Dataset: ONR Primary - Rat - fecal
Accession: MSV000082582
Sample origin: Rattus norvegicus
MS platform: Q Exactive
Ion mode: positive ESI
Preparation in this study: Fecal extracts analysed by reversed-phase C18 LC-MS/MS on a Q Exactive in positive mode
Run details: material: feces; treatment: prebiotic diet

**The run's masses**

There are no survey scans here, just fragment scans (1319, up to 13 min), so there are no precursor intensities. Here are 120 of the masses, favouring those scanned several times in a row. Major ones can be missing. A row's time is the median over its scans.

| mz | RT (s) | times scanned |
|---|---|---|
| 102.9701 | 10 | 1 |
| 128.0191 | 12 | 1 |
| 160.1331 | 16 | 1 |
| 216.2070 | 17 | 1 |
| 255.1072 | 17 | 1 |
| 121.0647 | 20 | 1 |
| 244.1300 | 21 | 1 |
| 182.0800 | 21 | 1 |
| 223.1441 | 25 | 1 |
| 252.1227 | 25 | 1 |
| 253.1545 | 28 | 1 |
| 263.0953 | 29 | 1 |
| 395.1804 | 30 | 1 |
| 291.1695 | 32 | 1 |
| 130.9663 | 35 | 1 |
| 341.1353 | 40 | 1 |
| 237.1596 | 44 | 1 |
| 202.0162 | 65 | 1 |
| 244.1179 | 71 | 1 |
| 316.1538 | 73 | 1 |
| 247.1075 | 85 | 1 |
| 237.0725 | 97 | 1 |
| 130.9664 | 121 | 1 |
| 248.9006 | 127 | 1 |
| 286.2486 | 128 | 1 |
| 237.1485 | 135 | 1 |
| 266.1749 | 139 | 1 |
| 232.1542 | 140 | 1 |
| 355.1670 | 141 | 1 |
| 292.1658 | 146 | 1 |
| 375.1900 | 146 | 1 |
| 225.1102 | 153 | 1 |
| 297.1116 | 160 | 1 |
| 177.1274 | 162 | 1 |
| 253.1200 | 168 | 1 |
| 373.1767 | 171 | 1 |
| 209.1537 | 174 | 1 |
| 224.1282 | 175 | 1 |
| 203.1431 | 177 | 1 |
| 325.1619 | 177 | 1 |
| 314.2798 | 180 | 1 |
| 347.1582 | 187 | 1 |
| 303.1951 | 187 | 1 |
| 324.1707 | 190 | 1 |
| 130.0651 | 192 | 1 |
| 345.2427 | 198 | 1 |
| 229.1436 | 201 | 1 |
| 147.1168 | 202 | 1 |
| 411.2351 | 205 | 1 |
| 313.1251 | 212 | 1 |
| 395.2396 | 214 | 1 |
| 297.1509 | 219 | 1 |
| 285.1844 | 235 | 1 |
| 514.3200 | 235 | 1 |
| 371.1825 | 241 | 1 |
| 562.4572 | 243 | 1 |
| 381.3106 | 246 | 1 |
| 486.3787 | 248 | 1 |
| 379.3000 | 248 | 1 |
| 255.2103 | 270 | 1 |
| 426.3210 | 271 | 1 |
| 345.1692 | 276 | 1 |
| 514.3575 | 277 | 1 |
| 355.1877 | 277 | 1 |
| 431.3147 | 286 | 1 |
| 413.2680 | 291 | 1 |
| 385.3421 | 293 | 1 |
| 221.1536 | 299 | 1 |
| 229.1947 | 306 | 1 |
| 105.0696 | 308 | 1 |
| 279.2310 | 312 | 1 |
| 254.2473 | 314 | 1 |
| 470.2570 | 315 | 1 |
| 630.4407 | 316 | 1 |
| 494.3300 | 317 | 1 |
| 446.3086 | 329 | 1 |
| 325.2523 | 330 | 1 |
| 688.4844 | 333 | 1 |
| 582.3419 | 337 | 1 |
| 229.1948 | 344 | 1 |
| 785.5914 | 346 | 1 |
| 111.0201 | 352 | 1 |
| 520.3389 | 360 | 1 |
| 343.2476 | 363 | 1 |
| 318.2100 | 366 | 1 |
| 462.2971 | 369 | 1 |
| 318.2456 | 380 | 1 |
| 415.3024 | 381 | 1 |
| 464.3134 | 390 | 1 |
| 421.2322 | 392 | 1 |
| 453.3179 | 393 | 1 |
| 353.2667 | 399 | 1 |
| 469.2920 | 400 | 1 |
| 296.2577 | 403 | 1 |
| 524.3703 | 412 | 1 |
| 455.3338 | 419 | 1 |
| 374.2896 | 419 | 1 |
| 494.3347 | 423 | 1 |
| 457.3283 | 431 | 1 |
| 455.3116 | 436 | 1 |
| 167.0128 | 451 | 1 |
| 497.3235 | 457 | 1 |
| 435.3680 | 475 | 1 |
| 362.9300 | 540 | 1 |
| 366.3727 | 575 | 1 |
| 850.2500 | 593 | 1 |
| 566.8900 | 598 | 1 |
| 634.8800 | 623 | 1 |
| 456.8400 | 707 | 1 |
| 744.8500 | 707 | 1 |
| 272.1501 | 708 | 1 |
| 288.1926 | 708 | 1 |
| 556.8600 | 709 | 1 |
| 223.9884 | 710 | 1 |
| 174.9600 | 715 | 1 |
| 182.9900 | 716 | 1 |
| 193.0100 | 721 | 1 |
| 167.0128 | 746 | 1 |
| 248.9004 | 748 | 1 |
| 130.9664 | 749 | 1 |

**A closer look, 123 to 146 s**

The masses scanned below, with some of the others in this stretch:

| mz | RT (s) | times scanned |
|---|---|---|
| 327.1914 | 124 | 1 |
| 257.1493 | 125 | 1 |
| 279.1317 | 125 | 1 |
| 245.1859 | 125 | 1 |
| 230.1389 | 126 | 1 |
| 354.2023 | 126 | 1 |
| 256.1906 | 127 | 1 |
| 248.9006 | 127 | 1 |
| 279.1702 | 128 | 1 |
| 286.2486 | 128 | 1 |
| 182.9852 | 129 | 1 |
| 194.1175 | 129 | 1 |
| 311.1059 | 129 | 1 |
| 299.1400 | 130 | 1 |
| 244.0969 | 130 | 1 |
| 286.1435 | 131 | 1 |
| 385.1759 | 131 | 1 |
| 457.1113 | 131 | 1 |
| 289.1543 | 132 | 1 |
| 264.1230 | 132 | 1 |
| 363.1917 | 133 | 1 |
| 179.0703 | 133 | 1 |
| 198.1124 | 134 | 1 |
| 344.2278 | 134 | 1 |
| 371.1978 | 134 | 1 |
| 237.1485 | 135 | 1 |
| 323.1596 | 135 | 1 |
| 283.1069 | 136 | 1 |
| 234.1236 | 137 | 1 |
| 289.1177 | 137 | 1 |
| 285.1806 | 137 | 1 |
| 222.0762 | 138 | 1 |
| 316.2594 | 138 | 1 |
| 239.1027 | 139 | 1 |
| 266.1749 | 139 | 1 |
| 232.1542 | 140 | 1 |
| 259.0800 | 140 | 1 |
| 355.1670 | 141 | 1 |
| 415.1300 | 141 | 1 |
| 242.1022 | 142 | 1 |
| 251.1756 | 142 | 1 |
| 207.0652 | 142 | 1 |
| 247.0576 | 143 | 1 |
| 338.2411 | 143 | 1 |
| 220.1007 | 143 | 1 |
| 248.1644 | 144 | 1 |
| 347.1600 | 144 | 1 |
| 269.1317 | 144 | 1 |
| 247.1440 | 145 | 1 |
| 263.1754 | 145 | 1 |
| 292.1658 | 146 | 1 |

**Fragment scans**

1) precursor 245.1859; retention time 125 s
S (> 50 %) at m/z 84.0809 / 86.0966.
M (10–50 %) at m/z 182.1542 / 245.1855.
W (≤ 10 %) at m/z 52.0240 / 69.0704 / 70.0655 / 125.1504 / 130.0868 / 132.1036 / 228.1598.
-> [M+H]+ of C12H24N2O3; a weak lead is Leucylleucine, CC(C)CC(N)C(=O)NC(CC(C)C)C(=O)O or something close to it. Confidence 0.66. Likely class: Carboxylic acids and derivatives.
Assigned peaks:
245.1855 = C12H25N2O3+ (precursor)
228.1598 = C12H22NO3+
182.1542 = C11H20NO+
130.0868 = C6H12NO2+
86.0966 = C5H12N+
84.0809 = C5H10N+
70.0655 = C4H8N+
69.0704 = C5H9+
Chance of each structure for C12H24N2O3 [M+H]+:
Leucylleucine, CC(C)CC(N)C(=O)NC(CC(C)C)C(=O)O, p=0.06
Isoleucylisoleucine, CCC(C)C(N)C(=O)NC(C(=O)O)C(C)CC, p=0.06
H-Leu-Ile-OH, CCC(C)C(NC(=O)C(N)CC(C)C)C(=O)O, p=0.06
H-Ile-Leu-OH, CCC(C)C(N)C(=O)NC(CC(C)C)C(=O)O, p=0.03
none of these, p=0.79

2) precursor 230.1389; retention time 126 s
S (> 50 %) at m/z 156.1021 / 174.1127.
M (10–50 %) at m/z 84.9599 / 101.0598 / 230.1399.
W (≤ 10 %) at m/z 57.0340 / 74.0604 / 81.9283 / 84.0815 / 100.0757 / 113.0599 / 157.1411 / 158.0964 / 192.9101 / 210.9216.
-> Ion formula probably C11H20NO4+. This spectrum alone may not be enough to confirm it. Confidence 0.62.
Assigned peaks:
230.1399 = C11H20NO4+ (precursor)
174.1127 = C8H16NO3+
158.0964 = C11H12N+
156.1021 = C8H14NO2+
101.0598 = C5H9O2+
100.0757 = C5H10NO+
74.0604 = C3H8NO+

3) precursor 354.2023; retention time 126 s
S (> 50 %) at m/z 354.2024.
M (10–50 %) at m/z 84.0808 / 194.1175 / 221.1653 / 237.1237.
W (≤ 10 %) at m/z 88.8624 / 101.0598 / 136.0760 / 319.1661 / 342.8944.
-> Losses from the precursor: H2O + NH3 to 319.1661. Tentative formulas, best first: C17H28N3O5+, score 0.70. If right, neutral C17H27N3O5, [M+H]+. If C17H28N3O5+: fragments: 319.1661 C17H23N2O4+, 237.1237 C12H17N2O3+, 221.1653 C13H21N2O+, 194.1175 C11H16NO2+, 136.0760 C8H10NO+, 101.0598 C5H9O2+, 84.0808 C5H10N+. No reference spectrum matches.

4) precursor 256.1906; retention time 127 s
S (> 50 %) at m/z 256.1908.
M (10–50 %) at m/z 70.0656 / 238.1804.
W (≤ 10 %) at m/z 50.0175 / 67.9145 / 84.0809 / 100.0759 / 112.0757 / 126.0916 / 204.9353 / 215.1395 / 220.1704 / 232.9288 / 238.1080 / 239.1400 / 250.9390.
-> Ion C14H26NO3+, likely [M+H]+ of C14H25NO3; structure open. A better scan would help confirm this. Confidence 0.82.
Assigned peaks:
256.1908 = C14H26NO3+ (precursor)
238.1804 = C14H24NO2+
220.1704 = C14H22NO+
126.0916 = C7H12NO+
112.0757 = C6H10NO+
100.0759 = C5H10NO+
84.0809 = C5H10N+
70.0656 = C4H8N+

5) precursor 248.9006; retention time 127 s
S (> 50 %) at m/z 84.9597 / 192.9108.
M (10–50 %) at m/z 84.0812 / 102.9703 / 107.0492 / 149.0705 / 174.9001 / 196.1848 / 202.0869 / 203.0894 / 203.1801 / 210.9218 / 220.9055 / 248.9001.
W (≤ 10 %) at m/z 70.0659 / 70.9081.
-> Likely inorganic or metal-containing ion. Confidence 0.80.

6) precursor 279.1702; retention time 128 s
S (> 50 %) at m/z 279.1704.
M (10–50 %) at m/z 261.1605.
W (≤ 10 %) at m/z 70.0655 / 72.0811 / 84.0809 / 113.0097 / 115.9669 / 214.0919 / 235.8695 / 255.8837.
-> Ion formula probably C15H23N2O3+. Confidence 0.90.
Assigned peaks:
279.1704 = C15H23N2O3+ (precursor)
261.1605 = C15H21N2O2+
84.0809 = C5H10N+
72.0811 = C4H10N+
70.0655 = C4H8N+

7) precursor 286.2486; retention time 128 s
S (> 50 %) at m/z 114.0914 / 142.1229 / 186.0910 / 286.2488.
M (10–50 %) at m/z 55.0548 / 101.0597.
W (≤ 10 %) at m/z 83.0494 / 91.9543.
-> By mass alone: 142.1229 C8H16NO+, 114.0914 C6H12NO+, 101.0597 C5H9O2+, 83.0494 C5H7O+, 55.0548 C4H7+. No formula scored well. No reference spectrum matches.

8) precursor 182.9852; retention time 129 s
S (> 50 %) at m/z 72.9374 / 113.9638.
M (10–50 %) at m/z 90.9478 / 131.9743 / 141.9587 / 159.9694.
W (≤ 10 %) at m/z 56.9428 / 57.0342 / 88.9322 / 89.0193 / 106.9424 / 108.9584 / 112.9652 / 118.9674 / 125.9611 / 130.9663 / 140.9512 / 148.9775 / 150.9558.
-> Likely inorganic or metal-containing ion. Confidence 0.80.

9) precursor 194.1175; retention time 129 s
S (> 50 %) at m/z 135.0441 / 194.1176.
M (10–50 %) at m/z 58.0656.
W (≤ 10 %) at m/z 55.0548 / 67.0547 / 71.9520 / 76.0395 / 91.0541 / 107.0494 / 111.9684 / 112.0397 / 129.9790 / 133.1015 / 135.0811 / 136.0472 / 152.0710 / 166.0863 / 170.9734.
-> [M]+ of C11H16NO2; a weak lead is (4-carboxyphenyl)methyl-trimethylazanium, C[N+](C)(C)Cc1ccc(C(=O)O)cc1 or something close to it. Confidence 0.52.
Assigned peaks:
194.1176 = C11H16NO2+ (precursor)
135.0441 = C8H7O2+
91.0541 = C7H7+
76.0395 = C2H6NO2+
58.0656 = C3H8N+
Chance of each structure for C11H16NO2 [M]+:
(4-carboxyphenyl)methyl-trimethylazanium, C[N+](C)(C)Cc1ccc(C(=O)O)cc1, p=0.48
(3-carboxyphenyl)methyl-trimethylazanium, C[N+](C)(C)Cc1cccc(C(=O)O)c1, p=0.06
none of these, p=0.46

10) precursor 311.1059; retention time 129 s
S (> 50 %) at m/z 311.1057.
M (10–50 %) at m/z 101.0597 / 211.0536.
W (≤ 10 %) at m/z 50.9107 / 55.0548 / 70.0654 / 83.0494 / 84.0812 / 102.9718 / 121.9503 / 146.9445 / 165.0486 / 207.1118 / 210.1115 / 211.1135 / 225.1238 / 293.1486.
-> Losses from the precursor: C6H10O4 to 165.0486. Tentative formulas, best first: C14H19N2O4S+, score 0.52. If right, neutral C14H18N2O4S, [M+H]+. If C14H19N2O4S+: assigned ions: 225.1238 C11H17N2O3+, 211.0536 C9H11N2O2S+, 165.0486 C8H9N2S+, 101.0597 C5H9O2+, 84.0812 C5H10N+, 83.0494 C5H7O+, 70.0654 C4H8N+, 55.0548 C4H7+. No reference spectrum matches.

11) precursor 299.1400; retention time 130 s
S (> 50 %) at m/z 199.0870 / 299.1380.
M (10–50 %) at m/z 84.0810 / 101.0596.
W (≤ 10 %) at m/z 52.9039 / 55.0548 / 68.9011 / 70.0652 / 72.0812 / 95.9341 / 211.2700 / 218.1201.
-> By mass alone: 101.0596 C5H9O2+, 84.0810 C5H10N+, 72.0812 C4H10N+, 70.0652 C4H8N+, 55.0548 C4H7+. Often a marker: 84.0810 (lysine or pipecolate immonium); isomers are possible. No formula scored well. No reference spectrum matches.

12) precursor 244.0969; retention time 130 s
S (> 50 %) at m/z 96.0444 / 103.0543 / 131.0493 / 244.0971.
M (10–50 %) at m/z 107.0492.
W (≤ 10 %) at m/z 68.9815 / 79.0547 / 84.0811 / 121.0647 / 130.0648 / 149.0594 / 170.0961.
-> Composition C14H14NO3+; not identified further. Confidence 0.94. Likely class: Phenylpropanoic acids.
Assigned peaks:
244.0971 = C14H14NO3+ (precursor)
149.0594 = C9H9O2+
131.0493 = C9H7O+
107.0492 = C7H7O+
103.0543 = C8H7+
96.0444 = C5H6NO+
79.0547 = C6H7+

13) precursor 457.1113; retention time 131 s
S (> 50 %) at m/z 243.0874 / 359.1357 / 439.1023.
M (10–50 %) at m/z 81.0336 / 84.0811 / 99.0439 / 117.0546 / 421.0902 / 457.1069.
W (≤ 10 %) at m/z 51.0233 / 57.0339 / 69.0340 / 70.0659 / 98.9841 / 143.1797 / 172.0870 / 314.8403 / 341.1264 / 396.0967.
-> flavin mononucleotide, C17H21N4O9P, [M+H]+, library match (level 2). SMILES Cc1cc2nc3c(=O)[nH]c(=O)nc-3n(CC(O)C(O)C(O)COP(=O)(O)O)c2cc1C.
Assigned peaks:
457.1069 = C17H22N4O9P+ (precursor)
439.1023 = C17H20N4O8P+
421.0902 = C17H18N4O7P+
396.0967 = C16H19N3O7P+
359.1357 = C17H19N4O5+
341.1264 = C15H22N2O5P+
172.0870 = C10H10N3+
117.0546 = C5H9O3+
99.0439 = C5H7O2+
98.9841 = H4O4P+
84.0811 = C5H10N+
81.0336 = C5H5O+
70.0659 = C4H8N+
69.0340 = C4H5O+
57.0339 = C3H5O+

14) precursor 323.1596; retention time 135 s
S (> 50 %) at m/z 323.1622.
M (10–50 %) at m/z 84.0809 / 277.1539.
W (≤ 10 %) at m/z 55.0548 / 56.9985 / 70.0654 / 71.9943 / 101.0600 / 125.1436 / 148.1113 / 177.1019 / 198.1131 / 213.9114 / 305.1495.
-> Composition C16H23N2O5+; not identified further. Confidence 0.99.
Assigned peaks:
323.1622 = C16H23N2O5+ (precursor)
305.1495 = C16H21N2O4+
277.1539 = C15H21N2O3+
198.1131 = C10H16NO3+
177.1019 = C10H13N2O+
148.1113 = C10H14N+
101.0600 = C5H9O2+
84.0809 = C5H10N+
70.0654 = C4H8N+
55.0548 = C4H7+

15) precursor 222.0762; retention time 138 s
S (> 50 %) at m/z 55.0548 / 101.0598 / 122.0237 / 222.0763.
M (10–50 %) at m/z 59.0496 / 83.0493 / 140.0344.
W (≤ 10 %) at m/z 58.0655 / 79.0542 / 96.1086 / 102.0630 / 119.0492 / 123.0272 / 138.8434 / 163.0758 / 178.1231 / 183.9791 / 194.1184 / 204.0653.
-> Ion formula probably C11H12NO4+. This ion alone may not settle the call. Confidence 0.83.
Assigned peaks:
222.0763 = C11H12NO4+ (precursor)
204.0653 = C11H10NO3+
140.0344 = C6H6NO3+
122.0237 = C6H4NO2+
101.0598 = C5H9O2+
83.0493 = C5H7O+
59.0496 = C3H7O+
58.0655 = C3H8N+
55.0548 = C4H7+

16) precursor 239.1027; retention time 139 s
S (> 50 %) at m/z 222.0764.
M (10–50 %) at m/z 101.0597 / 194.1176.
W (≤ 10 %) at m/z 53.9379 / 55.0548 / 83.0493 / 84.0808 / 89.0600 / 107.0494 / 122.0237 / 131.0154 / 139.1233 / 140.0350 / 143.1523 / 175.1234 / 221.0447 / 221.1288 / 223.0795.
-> Composition C11H15N2O4+; not identified further. Confidence 0.97.
Assigned peaks:
222.0764 = C11H12NO4+
122.0237 = C6H4NO2+
101.0597 = C5H9O2+
55.0548 = C4H7+

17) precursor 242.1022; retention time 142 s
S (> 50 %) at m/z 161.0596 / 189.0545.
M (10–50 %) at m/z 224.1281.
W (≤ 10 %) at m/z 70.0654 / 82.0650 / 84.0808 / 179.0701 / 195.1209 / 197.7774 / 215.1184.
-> Composition C11H16NO5+; not identified further. Confidence 1.00.
Assigned peaks:
189.0545 = C11H9O3+
179.0701 = C10H11O3+
161.0596 = C10H9O2+

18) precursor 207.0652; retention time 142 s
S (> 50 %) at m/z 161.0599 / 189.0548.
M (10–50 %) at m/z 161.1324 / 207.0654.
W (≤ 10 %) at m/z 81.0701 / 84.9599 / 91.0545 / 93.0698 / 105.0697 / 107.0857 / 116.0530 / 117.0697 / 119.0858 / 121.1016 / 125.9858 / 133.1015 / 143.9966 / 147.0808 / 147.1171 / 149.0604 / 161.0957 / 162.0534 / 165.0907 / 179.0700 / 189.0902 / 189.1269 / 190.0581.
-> Ion C11H11O4+, likely [M+H]+ of C11H10O4; structure open. Confidence 0.85.
Assigned peaks:
207.0654 = C11H11O4+ (precursor)
189.0548 = C11H9O3+
161.0599 = C10H9O2+
119.0858 = C9H11+

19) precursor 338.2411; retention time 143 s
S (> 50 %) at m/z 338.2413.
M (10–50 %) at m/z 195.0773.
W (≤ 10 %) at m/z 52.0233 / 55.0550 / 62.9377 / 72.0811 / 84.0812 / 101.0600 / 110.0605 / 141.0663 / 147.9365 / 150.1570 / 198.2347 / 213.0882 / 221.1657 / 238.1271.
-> Ion C16H33N3NaO3+, likely [M+Na]+ of C16H33N3O3; structure open. Confidence 0.80. Likely class: Carboxylic acids and derivatives. This ion alone may not settle the call.
Assigned peaks:
338.2413 = C16H33N3NaO3+ (precursor)
221.1657 = C13H21N2O+
141.0663 = C6H9N2O2+
110.0605 = C6H8NO+
101.0600 = C5H9O2+
84.0812 = C5H10N+
72.0811 = C4H10N+
55.0550 = C4H7+

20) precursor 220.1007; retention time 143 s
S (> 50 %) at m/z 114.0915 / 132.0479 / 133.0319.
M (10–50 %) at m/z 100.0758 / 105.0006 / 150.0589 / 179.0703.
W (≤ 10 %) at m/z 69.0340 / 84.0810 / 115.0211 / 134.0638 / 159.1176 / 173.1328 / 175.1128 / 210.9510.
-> Tentative formulas, best first: C9H18NO3S+, score 0.56. If right, neutral C9H17NO3S, [M+H]+. If C9H18NO3S+: fragments: 150.0589 C5H12NO2S+, 134.0638 C5H12NOS+, 133.0319 C5H9O2S+, 132.0479 C5H10NOS+, 114.0915 C6H12NO+, 105.0006 C3H5O2S+, 100.0758 C5H10NO+, 84.0810 C5H10N+, 69.0340 C4H5O+. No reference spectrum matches.

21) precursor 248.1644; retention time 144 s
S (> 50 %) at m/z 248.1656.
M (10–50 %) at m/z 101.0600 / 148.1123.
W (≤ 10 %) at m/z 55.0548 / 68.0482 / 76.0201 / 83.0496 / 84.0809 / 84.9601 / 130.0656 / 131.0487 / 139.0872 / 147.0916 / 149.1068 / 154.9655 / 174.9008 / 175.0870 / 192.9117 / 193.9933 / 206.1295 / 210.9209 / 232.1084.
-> Composition C15H22NO2+; not identified further. Confidence 0.95.
Assigned peaks:
248.1656 = C15H22NO2+ (precursor)
206.1295 = C13H18O2+•
148.1123 = C10H14N+
101.0600 = C5H9O2+
83.0496 = C5H7O+
55.0548 = C4H7+

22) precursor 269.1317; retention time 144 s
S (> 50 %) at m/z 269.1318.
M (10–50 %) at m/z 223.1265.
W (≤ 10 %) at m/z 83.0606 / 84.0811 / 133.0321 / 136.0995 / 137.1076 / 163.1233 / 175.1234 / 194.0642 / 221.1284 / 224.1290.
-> Ion C13H21N2O2S+, likely [M+H]+ of C13H20N2O2S; structure open. Confidence 0.82.
Assigned peaks:
269.1318 = C13H21N2O2S+ (precursor)
223.1265 = C12H19N2S+
221.1284 = C12H17N2O2+
194.0642 = C10H12NOS+
175.1234 = C11H15N2+
163.1233 = C10H15N2+
137.1076 = C8H13N2+
136.0995 = C8H12N2+•
133.0321 = C5H9O2S+
84.0811 = C5H10N+
83.0606 = C4H7N2+
Chance of each structure for C13H20N2O2S [M+H]+:
4-methylsulfanyl-2-(3-pyridin-3-ylpropylamino)butanoic acid, CSCCC(NCCCc1cccnc1)C(=O)O, p=0.17
none of these, p=0.83

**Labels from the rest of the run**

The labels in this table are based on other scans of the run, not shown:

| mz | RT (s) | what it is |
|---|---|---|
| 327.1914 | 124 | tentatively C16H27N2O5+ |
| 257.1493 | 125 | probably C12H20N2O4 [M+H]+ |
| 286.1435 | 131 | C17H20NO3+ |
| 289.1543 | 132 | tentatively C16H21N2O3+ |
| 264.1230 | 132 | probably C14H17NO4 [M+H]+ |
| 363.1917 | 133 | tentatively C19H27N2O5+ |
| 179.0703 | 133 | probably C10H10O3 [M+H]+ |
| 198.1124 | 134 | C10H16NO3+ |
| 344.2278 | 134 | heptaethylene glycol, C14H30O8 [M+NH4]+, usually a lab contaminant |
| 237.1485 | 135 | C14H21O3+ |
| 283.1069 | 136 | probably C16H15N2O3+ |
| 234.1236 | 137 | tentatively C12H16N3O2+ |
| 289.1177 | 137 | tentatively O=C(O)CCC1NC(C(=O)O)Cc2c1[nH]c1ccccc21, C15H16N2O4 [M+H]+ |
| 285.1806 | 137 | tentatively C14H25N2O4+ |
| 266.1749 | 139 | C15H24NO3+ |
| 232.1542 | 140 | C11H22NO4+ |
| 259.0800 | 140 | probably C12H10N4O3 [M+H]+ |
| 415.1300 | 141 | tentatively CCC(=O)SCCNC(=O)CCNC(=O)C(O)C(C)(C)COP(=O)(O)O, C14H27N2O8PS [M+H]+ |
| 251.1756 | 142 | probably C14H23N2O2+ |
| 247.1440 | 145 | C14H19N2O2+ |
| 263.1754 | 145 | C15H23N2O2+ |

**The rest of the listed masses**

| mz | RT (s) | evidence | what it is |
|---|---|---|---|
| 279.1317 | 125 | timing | probably [M+Na]+ of the molecule that gives 257.1493 (C12H20N2O4) |
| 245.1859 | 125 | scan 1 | tentatively Leucylleucine or an isomer, C12H24N2O3 [M+H]+ |
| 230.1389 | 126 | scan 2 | tentatively C11H20NO4+ |
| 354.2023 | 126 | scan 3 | unknown |
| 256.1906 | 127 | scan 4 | probably C14H25NO3 [M+H]+ |
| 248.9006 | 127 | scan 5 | probably an inorganic or metal-containing ion |
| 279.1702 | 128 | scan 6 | tentatively C15H23N2O3+ |
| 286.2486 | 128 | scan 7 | unknown |
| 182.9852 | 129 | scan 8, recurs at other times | probably an inorganic or metal-containing ion (perhaps background, or a peak's tail) |
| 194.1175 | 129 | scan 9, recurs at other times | tentatively (4-carboxyphenyl)methyl-trimethylazanium or an isomer, C11H16NO2 [M]+, usually a lab contaminant (perhaps background, or a peak's tail) |
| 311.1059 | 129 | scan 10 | unknown |
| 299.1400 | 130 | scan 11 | unknown |
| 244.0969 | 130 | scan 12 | C14H14NO3+ |
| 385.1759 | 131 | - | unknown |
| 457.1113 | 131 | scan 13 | putatively flavin mononucleotide, C17H21N4O9P [M+H]+ |
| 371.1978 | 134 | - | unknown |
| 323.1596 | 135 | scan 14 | C16H23N2O5+ |
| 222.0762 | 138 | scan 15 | tentatively C11H12NO4+ |
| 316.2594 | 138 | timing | probably [M+H]+ of the molecule that gives 338.2411 (C16H33N3O3) |
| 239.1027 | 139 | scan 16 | C11H15N2O4+ |
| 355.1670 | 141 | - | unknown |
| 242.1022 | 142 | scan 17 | C11H16NO5+ |
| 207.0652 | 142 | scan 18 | probably C11H10O4 [M+H]+ |
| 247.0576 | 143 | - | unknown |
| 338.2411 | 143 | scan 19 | probably C16H33N3O3 [M+Na]+ |
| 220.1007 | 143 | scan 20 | unknown |
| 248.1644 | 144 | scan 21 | C15H22NO2+ |
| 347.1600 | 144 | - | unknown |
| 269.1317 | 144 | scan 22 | probably C13H20N2O2S [M+H]+ |
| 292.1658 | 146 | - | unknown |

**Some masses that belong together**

- At 125 s, 2 masses probably come from one molecule, C12H20N2O4: 257.1493 [M+H]+ and 279.1317 [M+Na]+.
- At 143 s, 2 masses probably come from one molecule, C16H33N3O3: 338.2411 [M+Na]+ and 316.2594 [M+H]+.